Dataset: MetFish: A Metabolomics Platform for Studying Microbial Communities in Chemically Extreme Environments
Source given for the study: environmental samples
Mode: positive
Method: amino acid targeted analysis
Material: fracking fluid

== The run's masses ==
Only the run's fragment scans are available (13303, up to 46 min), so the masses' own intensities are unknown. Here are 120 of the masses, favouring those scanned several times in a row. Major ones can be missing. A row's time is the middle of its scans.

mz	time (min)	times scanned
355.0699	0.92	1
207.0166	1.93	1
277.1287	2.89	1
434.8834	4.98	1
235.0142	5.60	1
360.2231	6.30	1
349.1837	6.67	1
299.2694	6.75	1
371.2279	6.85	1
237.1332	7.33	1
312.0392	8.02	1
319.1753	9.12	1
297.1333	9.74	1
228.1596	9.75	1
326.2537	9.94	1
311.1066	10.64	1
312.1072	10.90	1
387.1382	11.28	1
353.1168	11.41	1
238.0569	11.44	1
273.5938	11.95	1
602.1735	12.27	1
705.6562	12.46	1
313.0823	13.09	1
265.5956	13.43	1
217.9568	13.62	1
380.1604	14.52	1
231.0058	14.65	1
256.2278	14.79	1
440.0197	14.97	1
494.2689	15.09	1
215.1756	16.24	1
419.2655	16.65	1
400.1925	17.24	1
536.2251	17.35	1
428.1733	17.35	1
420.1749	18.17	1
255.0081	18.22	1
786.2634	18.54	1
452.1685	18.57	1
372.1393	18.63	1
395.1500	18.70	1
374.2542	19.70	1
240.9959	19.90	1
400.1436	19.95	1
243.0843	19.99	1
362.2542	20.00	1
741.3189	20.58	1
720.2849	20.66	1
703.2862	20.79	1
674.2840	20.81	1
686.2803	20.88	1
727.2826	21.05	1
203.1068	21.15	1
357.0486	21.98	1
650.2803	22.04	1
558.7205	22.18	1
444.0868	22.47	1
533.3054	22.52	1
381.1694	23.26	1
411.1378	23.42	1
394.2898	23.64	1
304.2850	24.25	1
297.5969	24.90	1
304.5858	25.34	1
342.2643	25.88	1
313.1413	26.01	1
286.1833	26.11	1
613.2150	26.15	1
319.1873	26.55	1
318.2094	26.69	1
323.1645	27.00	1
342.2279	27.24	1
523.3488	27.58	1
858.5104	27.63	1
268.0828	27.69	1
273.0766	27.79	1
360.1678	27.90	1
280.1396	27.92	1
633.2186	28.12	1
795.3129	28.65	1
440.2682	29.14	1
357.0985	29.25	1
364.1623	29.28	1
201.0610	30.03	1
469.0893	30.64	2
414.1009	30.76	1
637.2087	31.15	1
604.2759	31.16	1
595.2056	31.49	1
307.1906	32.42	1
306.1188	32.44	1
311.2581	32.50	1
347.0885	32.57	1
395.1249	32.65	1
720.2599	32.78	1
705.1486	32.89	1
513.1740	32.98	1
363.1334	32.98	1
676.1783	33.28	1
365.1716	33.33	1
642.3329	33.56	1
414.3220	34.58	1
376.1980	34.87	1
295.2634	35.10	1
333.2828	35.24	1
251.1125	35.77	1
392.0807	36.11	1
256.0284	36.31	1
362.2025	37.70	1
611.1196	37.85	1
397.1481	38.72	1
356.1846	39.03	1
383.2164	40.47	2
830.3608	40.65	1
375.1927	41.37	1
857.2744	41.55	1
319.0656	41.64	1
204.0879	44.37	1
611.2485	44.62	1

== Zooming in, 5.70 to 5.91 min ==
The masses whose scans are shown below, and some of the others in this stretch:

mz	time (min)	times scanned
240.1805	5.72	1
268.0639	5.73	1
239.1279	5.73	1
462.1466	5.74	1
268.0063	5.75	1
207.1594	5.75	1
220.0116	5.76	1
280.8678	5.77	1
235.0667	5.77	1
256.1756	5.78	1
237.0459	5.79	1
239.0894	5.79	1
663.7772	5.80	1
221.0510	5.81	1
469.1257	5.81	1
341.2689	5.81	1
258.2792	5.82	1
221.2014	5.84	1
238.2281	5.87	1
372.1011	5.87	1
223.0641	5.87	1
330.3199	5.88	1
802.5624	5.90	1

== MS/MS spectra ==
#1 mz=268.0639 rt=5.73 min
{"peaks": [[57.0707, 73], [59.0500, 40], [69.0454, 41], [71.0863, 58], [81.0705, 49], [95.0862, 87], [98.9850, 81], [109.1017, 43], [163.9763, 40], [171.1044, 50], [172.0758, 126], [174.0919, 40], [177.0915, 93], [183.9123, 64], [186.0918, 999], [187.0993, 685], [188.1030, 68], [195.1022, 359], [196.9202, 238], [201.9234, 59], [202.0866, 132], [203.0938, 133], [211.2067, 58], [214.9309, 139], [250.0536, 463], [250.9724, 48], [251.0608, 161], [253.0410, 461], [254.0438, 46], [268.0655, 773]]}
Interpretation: Ion C12H14NO4S+, likely [M+H]+ of C12H13NO4S; structure open. Class: Naphthalenes.
Annotated peaks: m/z 268.0655 C12H14NO4S+ precursor | m/z 253.0410 C11H11NO4S+• | m/z 250.0536 C12H12NO3S+ (H2O lost) | m/z 202.0866 C12H12NO2+ (H2O2S lost) | m/z 187.0993 C12H13NO+• | m/z 186.0918 C12H12NO+ (H2O3S lost) | m/z 177.0915 C11H13O2+ (CHNO2S lost) | m/z 172.0758 C11H10NO+ (CH4O3S lost) | m/z 95.0862 C7H11+ | m/z 81.0705 C6H9+ | m/z 59.0500 C3H7O+ | m/z 57.0707 C4H9+

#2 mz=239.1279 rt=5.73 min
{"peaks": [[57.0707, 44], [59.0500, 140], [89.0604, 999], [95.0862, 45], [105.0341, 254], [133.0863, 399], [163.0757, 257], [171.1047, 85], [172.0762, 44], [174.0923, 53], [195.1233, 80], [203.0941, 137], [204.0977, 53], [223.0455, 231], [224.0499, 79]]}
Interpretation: Tentative composition C13H19O4+.
Annotated peaks: m/z 163.0757 C10H11O2+ (C3H8O2 lost) | m/z 133.0863 C6H13O3+ | m/z 105.0341 C7H5O+ | m/z 95.0862 C7H11+ | m/z 89.0604 C4H9O2+ | m/z 59.0500 C3H7O+ | m/z 57.0707 C4H9+

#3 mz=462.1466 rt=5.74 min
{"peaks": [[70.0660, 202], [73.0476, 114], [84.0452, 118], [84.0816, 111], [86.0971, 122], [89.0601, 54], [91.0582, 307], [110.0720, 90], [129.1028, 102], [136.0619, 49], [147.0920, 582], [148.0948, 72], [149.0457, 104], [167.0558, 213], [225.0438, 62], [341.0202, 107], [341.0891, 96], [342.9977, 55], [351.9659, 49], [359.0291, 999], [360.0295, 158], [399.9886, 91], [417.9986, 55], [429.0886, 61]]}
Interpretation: Low-mass fragments fit 147.0920 C9H11N2+, 129.1028 C6H13N2O+, 110.0720 C5H8N3+, 89.0601 C4H9O2+, 86.0971 C5H12N+, 84.0816 C5H10N+, 84.0452 C4H6NO+, 70.0660 C4H8N+. Possible markers: 70.0660 (proline immonium).

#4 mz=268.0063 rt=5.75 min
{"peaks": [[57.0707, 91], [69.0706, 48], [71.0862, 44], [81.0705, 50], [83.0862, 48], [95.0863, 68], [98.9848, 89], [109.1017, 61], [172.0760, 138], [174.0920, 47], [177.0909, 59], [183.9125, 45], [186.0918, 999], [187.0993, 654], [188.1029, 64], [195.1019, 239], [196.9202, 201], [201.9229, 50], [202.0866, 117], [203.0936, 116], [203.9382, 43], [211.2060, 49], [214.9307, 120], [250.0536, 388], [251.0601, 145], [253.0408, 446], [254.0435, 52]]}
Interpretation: Low-mass fragments fit 57.0707 C4H9+.

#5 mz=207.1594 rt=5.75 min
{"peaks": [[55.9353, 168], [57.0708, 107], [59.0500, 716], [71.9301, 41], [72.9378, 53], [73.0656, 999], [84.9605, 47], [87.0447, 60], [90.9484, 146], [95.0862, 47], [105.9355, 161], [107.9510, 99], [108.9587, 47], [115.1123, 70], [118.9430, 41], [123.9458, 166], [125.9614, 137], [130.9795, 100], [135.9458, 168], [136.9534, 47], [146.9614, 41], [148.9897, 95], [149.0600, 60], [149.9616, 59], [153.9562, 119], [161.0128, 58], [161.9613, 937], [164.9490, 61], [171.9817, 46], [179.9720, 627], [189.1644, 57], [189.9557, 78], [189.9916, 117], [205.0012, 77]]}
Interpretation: Ion C10H23O4+, likely [M+H]+ of C10H22O4; structure open. Much of the strong signal is not assigned to this ion.

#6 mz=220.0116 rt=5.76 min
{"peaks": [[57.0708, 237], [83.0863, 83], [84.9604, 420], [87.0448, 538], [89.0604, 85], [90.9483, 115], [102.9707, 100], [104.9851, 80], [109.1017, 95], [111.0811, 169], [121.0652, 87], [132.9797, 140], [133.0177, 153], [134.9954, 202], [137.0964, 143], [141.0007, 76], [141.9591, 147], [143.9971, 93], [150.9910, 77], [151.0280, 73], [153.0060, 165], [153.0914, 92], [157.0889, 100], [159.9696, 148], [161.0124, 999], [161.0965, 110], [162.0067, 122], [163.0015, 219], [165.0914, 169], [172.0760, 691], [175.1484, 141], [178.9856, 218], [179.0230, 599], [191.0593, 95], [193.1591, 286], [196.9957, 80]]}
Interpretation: Probably not a sample metabolite as such: calcium adduct ion, CaC3H8N4O5+.

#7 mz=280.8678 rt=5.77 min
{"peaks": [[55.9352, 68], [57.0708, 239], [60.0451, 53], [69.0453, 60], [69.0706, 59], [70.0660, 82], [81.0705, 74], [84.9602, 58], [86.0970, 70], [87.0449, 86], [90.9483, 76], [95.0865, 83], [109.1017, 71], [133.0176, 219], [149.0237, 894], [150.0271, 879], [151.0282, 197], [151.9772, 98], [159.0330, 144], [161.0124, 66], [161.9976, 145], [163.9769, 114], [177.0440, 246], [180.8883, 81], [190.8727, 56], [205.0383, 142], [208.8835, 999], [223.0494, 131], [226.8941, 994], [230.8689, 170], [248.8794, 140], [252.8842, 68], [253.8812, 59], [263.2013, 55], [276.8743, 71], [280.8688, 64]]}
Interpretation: Low-mass fragments fit 70.0660 C4H8N+, 69.0706 C5H9+, 69.0453 C3H5N2+, 60.0451 C2H6NO+, 57.0708 C4H9+.

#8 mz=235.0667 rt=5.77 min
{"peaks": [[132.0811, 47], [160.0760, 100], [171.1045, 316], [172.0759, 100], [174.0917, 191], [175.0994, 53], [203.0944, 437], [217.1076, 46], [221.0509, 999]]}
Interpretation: Tentative composition C10H11N4OS+.
Annotated peaks: m/z 221.0509 C9H9N4OS+ (CH2 lost) | m/z 203.0944 C10H11N4O+ (S lost) | m/z 175.0994 C9H11N4+ (COS lost) | m/z 132.0811 C9H10N+

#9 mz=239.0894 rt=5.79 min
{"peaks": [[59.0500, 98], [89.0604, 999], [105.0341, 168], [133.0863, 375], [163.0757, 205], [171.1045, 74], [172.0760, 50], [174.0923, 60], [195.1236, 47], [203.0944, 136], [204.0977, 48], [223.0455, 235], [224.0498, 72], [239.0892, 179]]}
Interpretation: Ion C10H16NaO5+, likely [M+Na]+ of C10H16O5; structure open. Another ion of the same compound would help confirm this.
Annotated peaks: m/z 239.0892 C10H16NaO5+ precursor | m/z 163.0757 C10H11O2+ | m/z 133.0863 C6H13O3+ | m/z 105.0341 C7H5O+ | m/z 89.0604 C4H9O2+ | m/z 59.0500 C3H7O+

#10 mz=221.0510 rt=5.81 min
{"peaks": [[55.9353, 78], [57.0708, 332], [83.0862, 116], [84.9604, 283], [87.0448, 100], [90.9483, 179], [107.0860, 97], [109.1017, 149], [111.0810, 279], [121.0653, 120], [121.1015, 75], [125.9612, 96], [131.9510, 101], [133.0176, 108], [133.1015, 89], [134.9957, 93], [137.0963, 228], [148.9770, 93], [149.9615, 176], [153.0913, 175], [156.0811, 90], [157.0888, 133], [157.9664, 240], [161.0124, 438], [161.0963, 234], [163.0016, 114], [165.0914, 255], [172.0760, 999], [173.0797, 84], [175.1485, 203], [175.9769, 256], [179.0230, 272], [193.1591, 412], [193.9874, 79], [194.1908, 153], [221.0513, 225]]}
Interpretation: Low-mass fragments fit 156.0811 C11H10N+.

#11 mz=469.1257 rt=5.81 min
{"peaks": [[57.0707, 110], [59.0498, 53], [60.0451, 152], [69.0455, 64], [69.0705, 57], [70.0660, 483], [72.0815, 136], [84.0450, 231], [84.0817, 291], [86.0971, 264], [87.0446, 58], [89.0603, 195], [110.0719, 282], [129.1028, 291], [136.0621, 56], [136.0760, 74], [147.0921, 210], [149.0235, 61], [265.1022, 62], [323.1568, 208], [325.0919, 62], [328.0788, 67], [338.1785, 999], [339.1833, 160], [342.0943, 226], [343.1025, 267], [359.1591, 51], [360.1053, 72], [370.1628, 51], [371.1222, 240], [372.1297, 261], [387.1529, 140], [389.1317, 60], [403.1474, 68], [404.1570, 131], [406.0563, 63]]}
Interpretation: Low-mass fragments fit 147.0921 C9H11N2+, 129.1028 C6H13N2O+, 110.0719 C5H8N3+, 89.0603 C4H9O2+, 87.0446 C4H7O2+, 86.0971 C5H12N+, 84.0817 C5H10N+, 84.0450 C4H6NO+, 72.0815 C4H10N+, 70.0660 C4H8N+, 69.0705 C5H9+, 69.0455 C3H5N2+, 60.0451 C2H6NO+, 59.0498 C3H7O+, 57.0707 C4H9+. Possible markers: 110.0719 (histidine immonium), 89.0603 (polyethylene glycol unit), 86.0971 (leucine or isoleucine immonium). Candidate ion formulas, none certain: C24H25N2O4S2+, score 0.42.

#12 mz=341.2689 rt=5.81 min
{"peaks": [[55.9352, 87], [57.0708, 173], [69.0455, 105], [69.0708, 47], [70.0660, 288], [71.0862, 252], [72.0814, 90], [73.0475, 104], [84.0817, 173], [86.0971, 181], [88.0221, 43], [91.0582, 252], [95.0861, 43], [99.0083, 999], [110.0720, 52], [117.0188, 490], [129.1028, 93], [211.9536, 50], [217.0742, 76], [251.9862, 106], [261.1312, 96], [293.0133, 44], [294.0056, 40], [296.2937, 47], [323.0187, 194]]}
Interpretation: Low-mass fragments fit 129.1028 C6H13N2O+, 110.0720 C5H8N3+, 99.0083 C4H3O3+, 86.0971 C5H12N+, 84.0817 C5H10N+, 72.0814 C4H10N+, 71.0862 C5H11+, 70.0660 C4H8N+, 69.0455 C3H5N2+, 57.0708 C4H9+. Possible markers: 86.0971 (leucine or isoleucine immonium), 84.0817 (lysine or pipecolate immonium), 70.0660 (proline immonium).

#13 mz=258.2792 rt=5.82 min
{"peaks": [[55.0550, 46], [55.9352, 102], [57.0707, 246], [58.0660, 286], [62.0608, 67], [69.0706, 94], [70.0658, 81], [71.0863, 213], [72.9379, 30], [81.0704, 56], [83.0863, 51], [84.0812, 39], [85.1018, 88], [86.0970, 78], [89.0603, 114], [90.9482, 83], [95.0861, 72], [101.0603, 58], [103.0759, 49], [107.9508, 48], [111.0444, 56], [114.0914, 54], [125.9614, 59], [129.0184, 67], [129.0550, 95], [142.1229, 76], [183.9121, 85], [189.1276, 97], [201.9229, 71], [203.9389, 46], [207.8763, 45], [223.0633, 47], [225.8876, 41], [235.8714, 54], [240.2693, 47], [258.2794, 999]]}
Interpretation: Composition C16H36NO+; not identified further.
Annotated peaks: m/z 258.2794 C16H36NO+ precursor | m/z 240.2693 C16H34N+ (H2O lost) | m/z 95.0861 C7H11+ | m/z 86.0970 C5H12N+ | m/z 85.1018 C6H13+ | m/z 84.0812 C5H10N+ | m/z 83.0863 C6H11+ | m/z 81.0704 C6H9+ | m/z 71.0863 C5H11+ | m/z 70.0658 C4H8N+ | m/z 69.0706 C5H9+ | m/z 62.0608 C2H8NO+ | m/z 58.0660 C3H8N+ | m/z 57.0707 C4H9+ | m/z 55.0550 C4H7+

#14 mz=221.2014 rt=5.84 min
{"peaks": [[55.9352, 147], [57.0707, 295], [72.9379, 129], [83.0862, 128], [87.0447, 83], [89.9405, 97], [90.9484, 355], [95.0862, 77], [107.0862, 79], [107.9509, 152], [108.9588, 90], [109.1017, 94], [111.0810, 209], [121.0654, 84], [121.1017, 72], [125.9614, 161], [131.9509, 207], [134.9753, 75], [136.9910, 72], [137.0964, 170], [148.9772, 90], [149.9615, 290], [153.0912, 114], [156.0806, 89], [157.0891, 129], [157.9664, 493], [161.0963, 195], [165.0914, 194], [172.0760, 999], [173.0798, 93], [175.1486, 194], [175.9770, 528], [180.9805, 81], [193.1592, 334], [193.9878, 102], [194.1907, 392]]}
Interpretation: Tentative composition C14H25N2+. Much of the strong signal is not assigned to this ion.

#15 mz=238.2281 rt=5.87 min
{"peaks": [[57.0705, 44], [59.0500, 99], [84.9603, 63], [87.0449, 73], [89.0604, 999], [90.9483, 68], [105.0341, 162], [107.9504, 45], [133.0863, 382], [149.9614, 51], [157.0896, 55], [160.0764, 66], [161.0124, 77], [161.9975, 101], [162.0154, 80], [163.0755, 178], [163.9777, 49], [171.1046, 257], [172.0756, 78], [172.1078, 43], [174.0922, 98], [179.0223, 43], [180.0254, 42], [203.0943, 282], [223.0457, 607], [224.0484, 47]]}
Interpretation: No annotation.

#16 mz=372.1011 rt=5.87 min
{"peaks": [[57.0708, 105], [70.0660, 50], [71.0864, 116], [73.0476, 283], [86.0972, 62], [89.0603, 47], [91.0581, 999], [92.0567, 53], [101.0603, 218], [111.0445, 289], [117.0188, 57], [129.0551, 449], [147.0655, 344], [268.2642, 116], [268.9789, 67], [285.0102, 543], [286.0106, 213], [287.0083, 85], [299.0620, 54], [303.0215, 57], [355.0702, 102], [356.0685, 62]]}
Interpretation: Low-mass fragments fit 129.0551 C6H9O3+, 111.0445 C6H7O2+, 101.0603 C5H9O2+, 86.0972 C5H12N+, 71.0864 C5H11+, 57.0708 C4H9+. Candidate ion formulas, none certain: C18H18N3O4S+, score 0.26.

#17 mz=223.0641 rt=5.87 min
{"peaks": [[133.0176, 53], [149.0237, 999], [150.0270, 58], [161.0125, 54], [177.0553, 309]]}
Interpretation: Probably not a sample metabolite as such: calcium adduct ion, CaC10H15O3+.

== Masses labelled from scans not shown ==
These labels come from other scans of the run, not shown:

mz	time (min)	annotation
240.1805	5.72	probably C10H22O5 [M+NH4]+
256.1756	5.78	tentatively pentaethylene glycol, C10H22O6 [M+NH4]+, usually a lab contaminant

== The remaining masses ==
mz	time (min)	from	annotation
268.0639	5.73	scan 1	probably C12H13NO4S [M+H]+
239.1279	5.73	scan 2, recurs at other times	tentatively C13H19O4+ (perhaps background, or a peak's tail)
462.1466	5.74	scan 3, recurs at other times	unlabelled (perhaps background, or a peak's tail)
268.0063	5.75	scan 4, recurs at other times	unlabelled (perhaps background, or a peak's tail)
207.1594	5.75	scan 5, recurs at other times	probably C10H22O4 [M+H]+ (the spectrum may be mixed) (perhaps background, or a peak's tail)
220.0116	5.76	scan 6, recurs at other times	probably a calcium adduct ion (perhaps background, or a peak's tail)
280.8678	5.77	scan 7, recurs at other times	unlabelled (perhaps background, or a peak's tail)
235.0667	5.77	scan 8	tentatively C10H11N4OS+
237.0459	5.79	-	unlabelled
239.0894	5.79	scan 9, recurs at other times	probably C10H16O5 [M+Na]+ (perhaps background, or a peak's tail)
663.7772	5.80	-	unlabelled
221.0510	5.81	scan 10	unlabelled
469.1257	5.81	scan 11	unlabelled
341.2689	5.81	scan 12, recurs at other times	unlabelled (perhaps background, or a peak's tail)
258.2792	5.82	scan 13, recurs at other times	C16H36NO+ (perhaps background, or a peak's tail)
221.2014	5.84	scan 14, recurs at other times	tentatively C14H25N2+ (the spectrum may be mixed) (perhaps background, or a peak's tail)
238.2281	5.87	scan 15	unlabelled
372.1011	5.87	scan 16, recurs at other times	unlabelled (perhaps background, or a peak's tail)
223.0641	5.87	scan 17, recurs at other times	probably a calcium adduct ion (perhaps background, or a peak's tail)
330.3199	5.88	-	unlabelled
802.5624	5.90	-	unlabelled